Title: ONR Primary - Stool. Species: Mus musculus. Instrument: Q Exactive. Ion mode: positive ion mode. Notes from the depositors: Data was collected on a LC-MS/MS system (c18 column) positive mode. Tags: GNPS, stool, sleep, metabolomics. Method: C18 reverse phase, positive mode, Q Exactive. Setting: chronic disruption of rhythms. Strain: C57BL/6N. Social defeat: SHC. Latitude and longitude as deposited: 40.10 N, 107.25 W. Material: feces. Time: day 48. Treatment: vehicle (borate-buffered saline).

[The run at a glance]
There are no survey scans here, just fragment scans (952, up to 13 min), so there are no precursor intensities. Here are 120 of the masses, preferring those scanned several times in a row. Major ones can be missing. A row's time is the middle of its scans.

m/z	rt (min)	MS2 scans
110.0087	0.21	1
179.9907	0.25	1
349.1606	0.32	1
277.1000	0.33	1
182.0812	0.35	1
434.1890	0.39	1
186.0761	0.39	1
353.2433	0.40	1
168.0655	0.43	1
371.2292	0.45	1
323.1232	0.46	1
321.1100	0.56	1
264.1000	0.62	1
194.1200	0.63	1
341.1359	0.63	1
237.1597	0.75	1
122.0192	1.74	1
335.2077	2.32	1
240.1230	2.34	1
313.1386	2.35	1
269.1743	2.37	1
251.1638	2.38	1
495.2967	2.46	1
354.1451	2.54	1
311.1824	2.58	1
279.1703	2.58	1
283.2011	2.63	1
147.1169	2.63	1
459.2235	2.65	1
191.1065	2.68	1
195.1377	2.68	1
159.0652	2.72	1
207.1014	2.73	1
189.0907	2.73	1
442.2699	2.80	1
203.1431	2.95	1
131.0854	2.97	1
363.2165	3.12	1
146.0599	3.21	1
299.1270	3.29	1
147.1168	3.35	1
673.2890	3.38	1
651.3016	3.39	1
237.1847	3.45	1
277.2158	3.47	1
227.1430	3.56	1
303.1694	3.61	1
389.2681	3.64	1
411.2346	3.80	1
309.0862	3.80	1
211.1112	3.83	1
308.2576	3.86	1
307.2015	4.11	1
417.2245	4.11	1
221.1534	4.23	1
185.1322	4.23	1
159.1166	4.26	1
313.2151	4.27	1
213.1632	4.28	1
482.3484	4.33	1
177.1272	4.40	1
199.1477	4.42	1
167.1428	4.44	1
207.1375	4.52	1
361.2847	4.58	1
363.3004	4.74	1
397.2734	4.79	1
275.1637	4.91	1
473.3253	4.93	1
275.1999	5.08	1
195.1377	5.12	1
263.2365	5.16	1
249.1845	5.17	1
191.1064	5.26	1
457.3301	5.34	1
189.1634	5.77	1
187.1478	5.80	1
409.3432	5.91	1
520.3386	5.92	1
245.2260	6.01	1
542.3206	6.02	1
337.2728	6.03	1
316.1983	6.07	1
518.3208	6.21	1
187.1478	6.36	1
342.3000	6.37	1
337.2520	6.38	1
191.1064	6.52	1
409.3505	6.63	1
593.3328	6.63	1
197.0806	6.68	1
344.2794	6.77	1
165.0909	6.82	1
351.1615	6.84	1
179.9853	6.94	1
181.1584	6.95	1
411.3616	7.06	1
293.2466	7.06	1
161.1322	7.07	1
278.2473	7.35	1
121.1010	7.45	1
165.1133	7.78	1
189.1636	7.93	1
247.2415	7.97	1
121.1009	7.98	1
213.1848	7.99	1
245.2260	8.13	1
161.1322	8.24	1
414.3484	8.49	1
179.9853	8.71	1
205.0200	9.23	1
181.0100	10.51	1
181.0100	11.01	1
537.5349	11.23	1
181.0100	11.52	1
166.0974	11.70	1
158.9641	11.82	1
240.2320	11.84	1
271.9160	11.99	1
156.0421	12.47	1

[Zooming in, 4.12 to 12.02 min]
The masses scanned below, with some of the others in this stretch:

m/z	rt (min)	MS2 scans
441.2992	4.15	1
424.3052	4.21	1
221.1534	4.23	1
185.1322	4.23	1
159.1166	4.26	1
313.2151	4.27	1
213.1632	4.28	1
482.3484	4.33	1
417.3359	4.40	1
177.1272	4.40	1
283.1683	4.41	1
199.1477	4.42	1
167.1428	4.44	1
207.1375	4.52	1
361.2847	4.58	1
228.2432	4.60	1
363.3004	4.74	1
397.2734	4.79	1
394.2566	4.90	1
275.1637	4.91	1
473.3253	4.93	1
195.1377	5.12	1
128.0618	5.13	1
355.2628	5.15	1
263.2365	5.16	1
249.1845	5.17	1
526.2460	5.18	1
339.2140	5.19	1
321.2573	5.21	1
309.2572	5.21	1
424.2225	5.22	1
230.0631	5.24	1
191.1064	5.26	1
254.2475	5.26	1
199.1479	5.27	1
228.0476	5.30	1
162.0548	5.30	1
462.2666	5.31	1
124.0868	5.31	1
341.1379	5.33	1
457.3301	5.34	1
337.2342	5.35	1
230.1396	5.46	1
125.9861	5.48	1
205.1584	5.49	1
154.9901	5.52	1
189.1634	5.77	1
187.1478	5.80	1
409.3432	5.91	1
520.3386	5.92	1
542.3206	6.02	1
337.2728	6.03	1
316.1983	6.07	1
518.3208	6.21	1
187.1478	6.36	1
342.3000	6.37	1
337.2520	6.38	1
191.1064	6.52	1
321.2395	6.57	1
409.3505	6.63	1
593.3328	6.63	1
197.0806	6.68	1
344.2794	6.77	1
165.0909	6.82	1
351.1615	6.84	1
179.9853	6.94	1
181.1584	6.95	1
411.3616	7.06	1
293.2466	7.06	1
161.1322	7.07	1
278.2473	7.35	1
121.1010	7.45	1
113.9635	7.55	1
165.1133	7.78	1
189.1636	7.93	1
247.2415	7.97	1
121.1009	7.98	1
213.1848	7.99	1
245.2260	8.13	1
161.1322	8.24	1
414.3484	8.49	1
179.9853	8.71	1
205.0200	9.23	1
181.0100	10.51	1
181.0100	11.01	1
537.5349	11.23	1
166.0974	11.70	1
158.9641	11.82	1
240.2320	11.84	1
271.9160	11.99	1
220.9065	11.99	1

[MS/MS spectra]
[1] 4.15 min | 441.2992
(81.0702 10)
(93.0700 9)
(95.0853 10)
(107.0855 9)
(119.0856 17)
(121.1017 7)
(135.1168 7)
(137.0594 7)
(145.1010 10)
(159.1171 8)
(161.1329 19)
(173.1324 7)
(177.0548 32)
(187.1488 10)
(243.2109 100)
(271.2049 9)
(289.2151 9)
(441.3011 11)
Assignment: Best ion formula, uncertain: C28H41O4+. (p = 0.86).
Peak formulas, by exact mass: 81.0702 C6H9+; 93.0700 C7H9+; 95.0853 C7H11+; 107.0855 C8H11+; 119.0856 C9H11+; 121.1017 C9H13+; 135.1168 C10H15+; 137.0594 C8H9O2+; 145.1010 C11H13+; 159.1171 C12H15+; 161.1329 C12H17+; 173.1324 C13H17+; 177.0548 C10H9O3+; 187.1488 C14H19+; 243.2109 C18H27+ (C10H14O4 lost); 271.2049 C19H27O+ (C9H14O3 lost); 289.2151 C19H29O2+ (C9H12O2 lost); 441.3011 precursor

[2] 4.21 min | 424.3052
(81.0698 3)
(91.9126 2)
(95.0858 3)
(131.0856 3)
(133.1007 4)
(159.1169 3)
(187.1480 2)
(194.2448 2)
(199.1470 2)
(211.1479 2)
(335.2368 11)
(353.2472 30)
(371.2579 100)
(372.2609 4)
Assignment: Ion formula C24H42NO5+; adduct and structure open. (p = 1.00). Class: Steroids and steroid derivatives.
Peak formulas, by exact mass: 335.2368 C24H31O+; 353.2472 C24H33O2+; 371.2579 C24H35O3+ (2 H2O + NH3 lost)

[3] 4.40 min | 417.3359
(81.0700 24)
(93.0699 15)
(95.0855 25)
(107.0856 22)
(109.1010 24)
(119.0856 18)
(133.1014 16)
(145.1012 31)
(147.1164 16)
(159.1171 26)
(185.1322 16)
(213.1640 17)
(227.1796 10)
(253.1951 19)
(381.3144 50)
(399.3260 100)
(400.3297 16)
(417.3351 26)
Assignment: Ion formula C27H45O3+; adduct and structure open. (p = 1.00). Class: Steroids and steroid derivatives.
Peak formulas, by exact mass: 81.0700 C6H9+; 93.0699 C7H9+; 95.0855 C7H11+; 107.0856 C8H11+; 109.1010 C8H13+; 119.0856 C9H11+; 133.1014 C10H13+; 145.1012 C11H13+; 147.1164 C11H15+; 159.1171 C12H15+; 185.1322 C14H17+; 213.1640 C16H21+; 227.1796 C17H23+ (C10H22O3 lost); 381.3144 C27H41O+ (2 H2O lost); 399.3260 C27H43O2+ (H2O lost); 417.3351 precursor

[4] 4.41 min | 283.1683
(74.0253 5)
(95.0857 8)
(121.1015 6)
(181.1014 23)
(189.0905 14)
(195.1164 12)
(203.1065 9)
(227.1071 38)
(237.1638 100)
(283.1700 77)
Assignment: Best ion formula, uncertain: C19H23O2+. (p = 0.81).
Peak formulas, by exact mass: 95.0857 C7H11+ (C12H12O2 lost); 121.1015 C9H13+ (C10H10O2 lost); 181.1014 C14H13+ (C5H10O2 lost); 189.0905 C12H13O2+ (C7H10 lost); 195.1164 C15H15+ (C4H8O2 lost); 203.1065 C13H15O2+ (C6H8 lost); 227.1071 C15H15O2+ (C4H8 lost); 237.1638 C18H21+ (CH2O2 lost); 283.1700 precursor

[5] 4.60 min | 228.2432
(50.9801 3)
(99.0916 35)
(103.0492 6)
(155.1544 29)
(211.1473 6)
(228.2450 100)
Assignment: Candidate ion formulas, none certain: C13H30N3+ 0.50. If right, neutral C13H29N3, [M+H]+. Under C13H30N3+: fragments: 155.1544 C9H19N2+, 99.0916 C5H11N2+.

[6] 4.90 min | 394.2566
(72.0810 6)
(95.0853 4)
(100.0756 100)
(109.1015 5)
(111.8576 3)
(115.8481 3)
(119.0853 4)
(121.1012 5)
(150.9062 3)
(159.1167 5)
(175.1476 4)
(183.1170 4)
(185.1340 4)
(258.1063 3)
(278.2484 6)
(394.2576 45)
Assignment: By mass alone: 121.1012 C9H13+, 100.0756 C5H10NO+, 72.0810 C4H10N+.

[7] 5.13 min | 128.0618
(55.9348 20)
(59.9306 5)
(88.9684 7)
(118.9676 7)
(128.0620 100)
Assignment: Likely inorganic or metal-containing ion. (p = 0.80)

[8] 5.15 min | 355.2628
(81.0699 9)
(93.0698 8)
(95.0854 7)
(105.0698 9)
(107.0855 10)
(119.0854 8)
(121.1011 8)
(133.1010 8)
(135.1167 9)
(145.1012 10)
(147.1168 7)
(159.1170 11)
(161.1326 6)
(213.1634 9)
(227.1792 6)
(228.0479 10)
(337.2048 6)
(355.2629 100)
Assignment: By mass alone: 161.1326 C12H17+, 159.1170 C12H15+, 147.1168 C11H15+, 145.1012 C11H13+, 135.1167 C10H15+, 133.1010 C10H13+, 121.1011 C9H13+, 119.0854 C9H11+, 107.0855 C8H11+, 105.0698 C8H9+, 95.0854 C7H11+, 93.0698 C7H9+, 81.0699 C6H9+.

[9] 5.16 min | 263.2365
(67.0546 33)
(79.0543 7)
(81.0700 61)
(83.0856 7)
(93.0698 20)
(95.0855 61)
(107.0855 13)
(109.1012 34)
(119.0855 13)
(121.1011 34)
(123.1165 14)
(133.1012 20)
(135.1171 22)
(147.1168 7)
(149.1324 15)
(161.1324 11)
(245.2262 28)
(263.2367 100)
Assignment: Ion formula C18H31O+; adduct and structure open. (p = 1.00). Class: Fatty Acyls.
Peak formulas, by exact mass: 67.0546 C5H7+ (C13H24O lost); 79.0543 C6H7+ (C12H24O lost); 81.0700 C6H9+ (C12H22O lost); 83.0856 C6H11+ (C12H20O lost); 93.0698 C7H9+ (C11H22O lost); 95.0855 C7H11+ (C11H20O lost); 107.0855 C8H11+ (C10H20O lost); 109.1012 C8H13+ (C10H18O lost); 119.0855 C9H11+ (C9H20O lost); 121.1011 C9H13+ (C9H18O lost); 123.1165 C9H15+ (C9H16O lost); 133.1012 C10H13+ (C8H18O lost); 135.1171 C10H15+ (C8H16O lost); 147.1168 C11H15+ (C7H16O lost); 149.1324 C11H17+ (C7H14O lost); 161.1324 C12H17+ (C6H14O lost); 245.2262 C18H29+ (H2O lost); 263.2367 precursor

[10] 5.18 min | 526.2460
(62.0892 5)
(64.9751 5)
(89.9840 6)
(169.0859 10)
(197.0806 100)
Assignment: Best ion formula, uncertain: C26H40NO8S+. A better scan would help confirm this. (p = 0.79).
Peak formulas, by exact mass: 169.0859 C9H13O3+; 197.0806 C10H13O4+

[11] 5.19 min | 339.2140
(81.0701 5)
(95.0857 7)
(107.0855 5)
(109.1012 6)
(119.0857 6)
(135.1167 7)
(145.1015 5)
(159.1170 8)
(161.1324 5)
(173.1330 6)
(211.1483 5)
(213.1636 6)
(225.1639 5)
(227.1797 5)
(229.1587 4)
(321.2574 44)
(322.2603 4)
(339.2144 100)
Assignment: By mass alone: 173.1330 C13H17+, 161.1324 C12H17+, 159.1170 C12H15+, 145.1015 C11H13+, 135.1167 C10H15+, 119.0857 C9H11+, 109.1012 C8H13+, 107.0855 C8H11+, 95.0857 C7H11+, 81.0701 C6H9+.

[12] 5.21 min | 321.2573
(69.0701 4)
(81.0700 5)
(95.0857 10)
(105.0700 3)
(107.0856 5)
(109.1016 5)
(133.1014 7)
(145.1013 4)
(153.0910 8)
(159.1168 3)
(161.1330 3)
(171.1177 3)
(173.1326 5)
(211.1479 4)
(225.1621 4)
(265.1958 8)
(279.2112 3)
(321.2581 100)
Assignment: Best ion formula, uncertain: C24H33+. A better scan would help confirm this. (p = 0.84).
Peak formulas, by exact mass: 69.0701 C5H9+; 81.0700 C6H9+; 95.0857 C7H11+; 105.0700 C8H9+; 107.0856 C8H11+; 109.1016 C8H13+; 133.1014 C10H13+ (C14H20 lost); 145.1013 C11H13+ (C13H20 lost); 159.1168 C12H15+ (C12H18 lost); 161.1330 C12H17+ (C12H16 lost); 171.1177 C13H15+ (C11H18 lost); 173.1326 C13H17+ (C11H16 lost); 211.1479 C16H19+ (C8H14 lost); 265.1958 C20H25+ (C4H8 lost); 279.2112 C21H27+ (C3H6 lost); 321.2581 precursor
Possible structures for C24H36O2 [M+H-2H2O]+ (probability): CC12CCC(O)CC1=CC(O)C1C2CCC2(C)C(C3=CCCC3)CCC12, p=26%; CC#CC(C)(O)C1CCC2C3CC=C4CC(O)CCC4(C)C3CCC21C, p=5%; CC12CCC(C3=CCCC3)CC1=CC(O)C1C2CCC2(C)C(O)CCC12, p=5%; C=CCC1(O)CC2C3CC=C4CC(O)CCC4(C)C3CCC2(C)C1=CC, p=3%; something else, p=61%

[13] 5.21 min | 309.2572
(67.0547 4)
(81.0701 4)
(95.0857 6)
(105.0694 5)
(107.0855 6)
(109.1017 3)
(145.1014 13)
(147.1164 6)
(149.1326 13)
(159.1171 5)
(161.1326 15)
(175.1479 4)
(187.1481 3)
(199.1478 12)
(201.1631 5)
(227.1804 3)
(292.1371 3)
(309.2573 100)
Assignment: Ion formula C23H33+; adduct and structure open. A better scan would help confirm this. (p = 0.95).
Peak formulas, by exact mass: 67.0547 C5H7+; 81.0701 C6H9+; 95.0857 C7H11+; 105.0694 C8H9+; 107.0855 C8H11+; 109.1017 C8H13+; 145.1014 C11H13+ (C12H20 lost); 147.1164 C11H15+ (C12H18 lost); 149.1326 C11H17+ (C12H16 lost); 159.1171 C12H15+ (C11H18 lost); 161.1326 C12H17+ (C11H16 lost); 175.1479 C13H19+ (C10H14 lost); 187.1481 C14H19+ (C9H14 lost); 199.1478 C15H19+ (C8H14 lost); 201.1631 C15H21+ (C8H12 lost); 309.2573 precursor

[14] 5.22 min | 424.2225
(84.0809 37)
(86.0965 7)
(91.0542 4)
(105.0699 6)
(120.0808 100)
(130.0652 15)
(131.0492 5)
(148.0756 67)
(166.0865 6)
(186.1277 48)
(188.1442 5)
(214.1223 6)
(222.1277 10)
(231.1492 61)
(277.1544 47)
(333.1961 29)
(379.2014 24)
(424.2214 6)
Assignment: Ion C24H30N3O4+, likely [M+H]+ of C24H29N3O4; structure open. (p = 0.78). Class: Carboxylic acids and derivatives.
Peak formulas, by exact mass: 84.0809 C5H10N+; 86.0965 C5H12N+; 105.0699 C8H9+; 120.0808 C8H10N+; 130.0652 C9H8N+; 131.0492 C9H7O+; 148.0756 C9H10NO+; 166.0865 C9H12NO2+; 186.1277 C13H16N+; 188.1442 C13H18N+; 214.1223 C14H16NO+; 222.1277 C16H16N+; 231.1492 C14H19N2O+ (C10H11NO3 lost); 277.1544 C15H21N2O3+ (C9H9NO lost); 333.1961 C22H25N2O+ (C2H5NO3 lost); 379.2014 C23H27N2O3+ (CH3NO lost); 424.2214 precursor

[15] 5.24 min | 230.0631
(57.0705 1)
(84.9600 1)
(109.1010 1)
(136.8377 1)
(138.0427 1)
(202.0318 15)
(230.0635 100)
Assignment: Ion formula C13H12NOS+; adduct and structure open. A better scan would help confirm this. (p = 0.96).
Peak formulas, by exact mass: 202.0318 C11H8NOS+ (C2H4 lost); 230.0635 precursor
Possible structures for C13H11NOS [M+H]+ (probability): CCN1C(=O)c2cccc3c(S)ccc1c23 (in silico), p=12%; something else, p=88%

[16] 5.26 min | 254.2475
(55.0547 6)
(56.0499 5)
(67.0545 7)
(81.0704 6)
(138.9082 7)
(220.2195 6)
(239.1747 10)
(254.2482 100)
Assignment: Best ion formula, uncertain: C16H32NO+. (p = 0.71).
Peak formulas, by exact mass: 55.0547 C4H7+ (C12H25NO lost); 56.0499 C3H6N+ (C13H26O lost); 67.0545 C5H7+ (C11H25NO lost); 81.0704 C6H9+ (C10H23NO lost); 254.2482 precursor
Possible structures for C16H31NO [M+H]+ (probability): CC1CCC(CCCCCCCO)N2CCCC12, p=11%; something else, p=89%

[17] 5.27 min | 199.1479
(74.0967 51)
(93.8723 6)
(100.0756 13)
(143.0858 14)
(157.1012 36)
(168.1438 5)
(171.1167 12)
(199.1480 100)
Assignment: Ion formula C15H19+; adduct and structure open.

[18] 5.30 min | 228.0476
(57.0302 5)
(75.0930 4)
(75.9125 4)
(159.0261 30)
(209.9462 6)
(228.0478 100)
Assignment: Best ion formula, uncertain: C13H10NOS+. (p = 0.59).
Peak formulas, by exact mass: 159.0261 C10H7S+ (C3H3NO lost); 228.0478 precursor

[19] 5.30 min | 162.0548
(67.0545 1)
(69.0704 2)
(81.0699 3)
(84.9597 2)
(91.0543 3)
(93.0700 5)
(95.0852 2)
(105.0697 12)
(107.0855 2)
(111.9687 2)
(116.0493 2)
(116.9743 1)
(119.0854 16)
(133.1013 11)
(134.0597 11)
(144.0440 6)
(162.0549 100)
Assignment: Ion C9H8NO2+, likely [M+H]+ of C9H7NO2; structure open.

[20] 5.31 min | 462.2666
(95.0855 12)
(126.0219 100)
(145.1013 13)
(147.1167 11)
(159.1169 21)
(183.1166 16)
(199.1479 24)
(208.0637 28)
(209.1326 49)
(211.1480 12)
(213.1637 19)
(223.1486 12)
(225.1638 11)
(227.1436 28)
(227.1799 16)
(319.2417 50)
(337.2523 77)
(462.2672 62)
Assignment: Best ion formula, uncertain: C26H40NO4S+. (p = 0.64).
Peak formulas, by exact mass: 95.0855 C7H11+; 126.0219 C2H8NO3S+; 145.1013 C11H13+; 147.1167 C11H15+; 159.1169 C12H15+; 183.1166 C14H15+; 199.1479 C15H19+; 208.0637 C7H14NO4S+; 209.1326 C16H17+; 211.1480 C16H19+; 213.1637 C16H21+; 223.1486 C17H19+; 225.1638 C17H21+; 227.1436 C16H19O+; 227.1799 C17H23+; 319.2417 C24H31+; 337.2523 C24H33O+ (C2H7NO3S lost); 462.2672 precursor

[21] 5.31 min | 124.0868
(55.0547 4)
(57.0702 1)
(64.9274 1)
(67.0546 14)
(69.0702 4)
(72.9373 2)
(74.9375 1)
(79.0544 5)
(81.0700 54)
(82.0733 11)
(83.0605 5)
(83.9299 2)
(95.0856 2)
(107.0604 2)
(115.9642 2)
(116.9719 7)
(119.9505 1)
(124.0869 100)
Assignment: Ion C6H10N3+, likely [M+H]+ of C6H9N3; structure open.

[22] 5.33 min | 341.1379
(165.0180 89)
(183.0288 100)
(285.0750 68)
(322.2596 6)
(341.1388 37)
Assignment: [M+H]+ of C20H20O5; best candidate, uncertain: 8-Prenylnaringenin, CC(C)=CCc1c(O)cc(O)c2c1OC(c1ccc(O)cc1)CC2=O. (p = 0.50). Class: Flavonoids.
Peak formulas, by exact mass: 165.0180 C8H5O4+ (C12H16O lost); 183.0288 C8H7O5+ (C12H14 lost); 285.0750 C16H13O5+ (C4H8 lost); 341.1388 precursor
Possible structures for C20H20O5 [M+H]+ (probability): 8-Prenylnaringenin, CC(C)=CCc1c(O)cc(O)c2c1OC(c1ccc(O)cc1)CC2=O, p=50%; 6-Prenylnaringenin, CC(C)=CCc1c(O)cc2c(c1O)C(=O)CC(c1ccc(O)cc1)O2, p=21%; something else, p=29%

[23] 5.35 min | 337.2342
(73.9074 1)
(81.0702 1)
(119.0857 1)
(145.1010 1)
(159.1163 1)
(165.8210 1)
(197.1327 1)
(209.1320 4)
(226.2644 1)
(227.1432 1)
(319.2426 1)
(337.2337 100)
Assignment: By mass alone: 119.0857 C9H11+, 81.0702 C6H9+.

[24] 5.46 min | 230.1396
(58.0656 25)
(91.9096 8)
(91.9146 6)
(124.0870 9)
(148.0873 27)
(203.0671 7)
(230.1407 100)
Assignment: Best ion formula, uncertain: C12H16N5+. A better scan would help confirm this. (p = 0.70).
Peak formulas, by exact mass: 58.0656 C3H8N+ (C9H8N4 lost); 124.0870 C6H10N3+ (C6H6N2 lost); 148.0873 C8H10N3+ (C4H6N2 lost); 230.1407 precursor

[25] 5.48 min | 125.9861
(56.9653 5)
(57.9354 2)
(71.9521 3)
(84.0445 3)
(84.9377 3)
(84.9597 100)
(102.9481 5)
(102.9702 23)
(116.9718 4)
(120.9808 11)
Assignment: Likely inorganic or metal-containing ion. (p = 0.80)

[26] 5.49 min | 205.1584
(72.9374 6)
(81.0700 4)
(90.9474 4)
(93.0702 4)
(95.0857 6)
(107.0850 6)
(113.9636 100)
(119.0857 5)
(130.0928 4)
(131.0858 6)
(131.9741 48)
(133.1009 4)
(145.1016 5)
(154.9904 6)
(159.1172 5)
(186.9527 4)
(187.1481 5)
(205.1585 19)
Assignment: Ion formula C14H21O+; adduct and structure open. Much of the strong signal is not assigned to this ion.

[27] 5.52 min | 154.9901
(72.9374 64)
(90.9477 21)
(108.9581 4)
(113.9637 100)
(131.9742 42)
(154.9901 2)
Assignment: Likely inorganic or metal-containing ion. (p = 0.80)

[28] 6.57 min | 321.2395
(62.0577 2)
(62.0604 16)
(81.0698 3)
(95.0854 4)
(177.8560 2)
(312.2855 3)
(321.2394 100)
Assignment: By mass alone: 95.0854 C7H11+, 81.0698 C6H9+, 62.0604 C2H8NO+.

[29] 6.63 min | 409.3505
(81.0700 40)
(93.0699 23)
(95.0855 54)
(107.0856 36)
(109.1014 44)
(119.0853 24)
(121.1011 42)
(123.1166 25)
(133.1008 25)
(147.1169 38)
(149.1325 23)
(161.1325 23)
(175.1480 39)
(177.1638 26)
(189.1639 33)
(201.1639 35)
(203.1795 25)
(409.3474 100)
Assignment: By mass alone: 161.1325 C12H17+, 149.1325 C11H17+, 147.1169 C11H15+, 133.1008 C10H13+, 123.1166 C9H15+, 121.1011 C9H13+, 119.0853 C9H11+, 109.1014 C8H13+, 107.0856 C8H11+, 95.0855 C7H11+, 93.0699 C7H9+, 81.0700 C6H9+. Candidate ion formulas, none certain: C26H49OS+ 0.24.

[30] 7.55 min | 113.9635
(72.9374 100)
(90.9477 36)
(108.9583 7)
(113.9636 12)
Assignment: Likely iron adduct ion: FeC2H4NO+. (p = 0.97)

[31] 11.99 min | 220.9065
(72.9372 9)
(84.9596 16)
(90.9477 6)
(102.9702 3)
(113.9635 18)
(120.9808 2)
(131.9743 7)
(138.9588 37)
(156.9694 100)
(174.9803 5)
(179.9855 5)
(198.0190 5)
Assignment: Likely inorganic or metal-containing ion. (p = 0.80)

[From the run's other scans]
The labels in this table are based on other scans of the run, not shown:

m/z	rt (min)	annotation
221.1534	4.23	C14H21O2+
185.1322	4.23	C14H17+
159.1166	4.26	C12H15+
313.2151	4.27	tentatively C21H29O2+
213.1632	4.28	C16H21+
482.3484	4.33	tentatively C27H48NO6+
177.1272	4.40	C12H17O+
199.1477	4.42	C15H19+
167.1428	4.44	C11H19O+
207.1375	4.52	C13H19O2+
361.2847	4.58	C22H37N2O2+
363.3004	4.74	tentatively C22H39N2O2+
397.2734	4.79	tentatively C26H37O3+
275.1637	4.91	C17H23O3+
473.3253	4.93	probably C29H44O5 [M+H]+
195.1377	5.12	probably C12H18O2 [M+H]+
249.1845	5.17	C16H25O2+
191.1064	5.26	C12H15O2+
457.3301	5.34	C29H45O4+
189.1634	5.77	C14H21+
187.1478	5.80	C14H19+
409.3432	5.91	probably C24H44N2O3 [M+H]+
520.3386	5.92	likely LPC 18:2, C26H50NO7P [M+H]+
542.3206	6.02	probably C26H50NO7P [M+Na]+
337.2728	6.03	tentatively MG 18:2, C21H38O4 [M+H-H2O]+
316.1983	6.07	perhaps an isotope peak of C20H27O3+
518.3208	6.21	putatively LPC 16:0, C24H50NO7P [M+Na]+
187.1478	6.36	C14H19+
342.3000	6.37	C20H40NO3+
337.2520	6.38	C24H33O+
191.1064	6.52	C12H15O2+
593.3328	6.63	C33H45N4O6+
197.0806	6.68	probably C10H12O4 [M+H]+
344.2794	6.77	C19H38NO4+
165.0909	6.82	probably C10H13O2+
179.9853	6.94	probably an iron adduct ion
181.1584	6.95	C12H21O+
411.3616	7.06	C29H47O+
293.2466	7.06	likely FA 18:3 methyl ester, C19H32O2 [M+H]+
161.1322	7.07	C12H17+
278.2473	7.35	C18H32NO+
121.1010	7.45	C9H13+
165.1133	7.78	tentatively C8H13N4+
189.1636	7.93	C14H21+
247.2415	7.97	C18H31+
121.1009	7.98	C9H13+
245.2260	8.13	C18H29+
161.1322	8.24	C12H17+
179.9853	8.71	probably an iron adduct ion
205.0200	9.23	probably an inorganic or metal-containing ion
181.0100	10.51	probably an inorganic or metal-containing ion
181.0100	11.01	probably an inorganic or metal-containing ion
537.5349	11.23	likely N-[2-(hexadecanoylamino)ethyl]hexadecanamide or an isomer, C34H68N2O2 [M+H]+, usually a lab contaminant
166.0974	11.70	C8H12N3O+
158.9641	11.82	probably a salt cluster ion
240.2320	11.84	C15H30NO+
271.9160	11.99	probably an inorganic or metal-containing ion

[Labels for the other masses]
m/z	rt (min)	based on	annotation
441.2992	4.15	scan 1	tentatively C28H41O4+
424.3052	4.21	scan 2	C24H42NO5+
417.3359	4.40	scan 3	C27H45O3+
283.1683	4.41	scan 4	tentatively C19H23O2+
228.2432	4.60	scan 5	unknown
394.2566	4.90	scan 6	unknown
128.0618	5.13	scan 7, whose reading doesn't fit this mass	unknown
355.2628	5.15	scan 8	unknown
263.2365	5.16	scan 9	C18H31O+
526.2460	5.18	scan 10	tentatively C26H40NO8S+
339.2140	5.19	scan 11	unknown
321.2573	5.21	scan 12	tentatively C24H33+
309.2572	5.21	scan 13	probably C23H33+
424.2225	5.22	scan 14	probably C24H29N3O4 [M+H]+
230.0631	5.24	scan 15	probably C13H12NOS+
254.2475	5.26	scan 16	tentatively C16H32NO+
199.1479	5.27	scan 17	probably C15H19+
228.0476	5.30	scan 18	tentatively C13H10NOS+
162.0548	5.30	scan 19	probably C9H7NO2 [M+H]+
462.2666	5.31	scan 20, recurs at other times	tentatively C26H40NO4S+ (perhaps background, or a peak's tail)
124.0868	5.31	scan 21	probably C6H9N3 [M+H]+
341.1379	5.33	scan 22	tentatively 8-Prenylnaringenin, C20H20O5 [M+H]+
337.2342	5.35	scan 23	unknown
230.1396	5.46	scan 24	tentatively C12H16N5+
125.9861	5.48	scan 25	probably an inorganic or metal-containing ion
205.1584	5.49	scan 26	probably C14H21O+ (the spectrum may be mixed)
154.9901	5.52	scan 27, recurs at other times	probably an inorganic or metal-containing ion (perhaps background, or a peak's tail)
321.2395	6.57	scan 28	unknown
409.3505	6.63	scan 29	unknown
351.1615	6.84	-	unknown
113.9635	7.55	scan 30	probably an iron adduct ion
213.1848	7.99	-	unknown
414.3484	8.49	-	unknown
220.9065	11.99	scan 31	probably an inorganic or metal-containing ion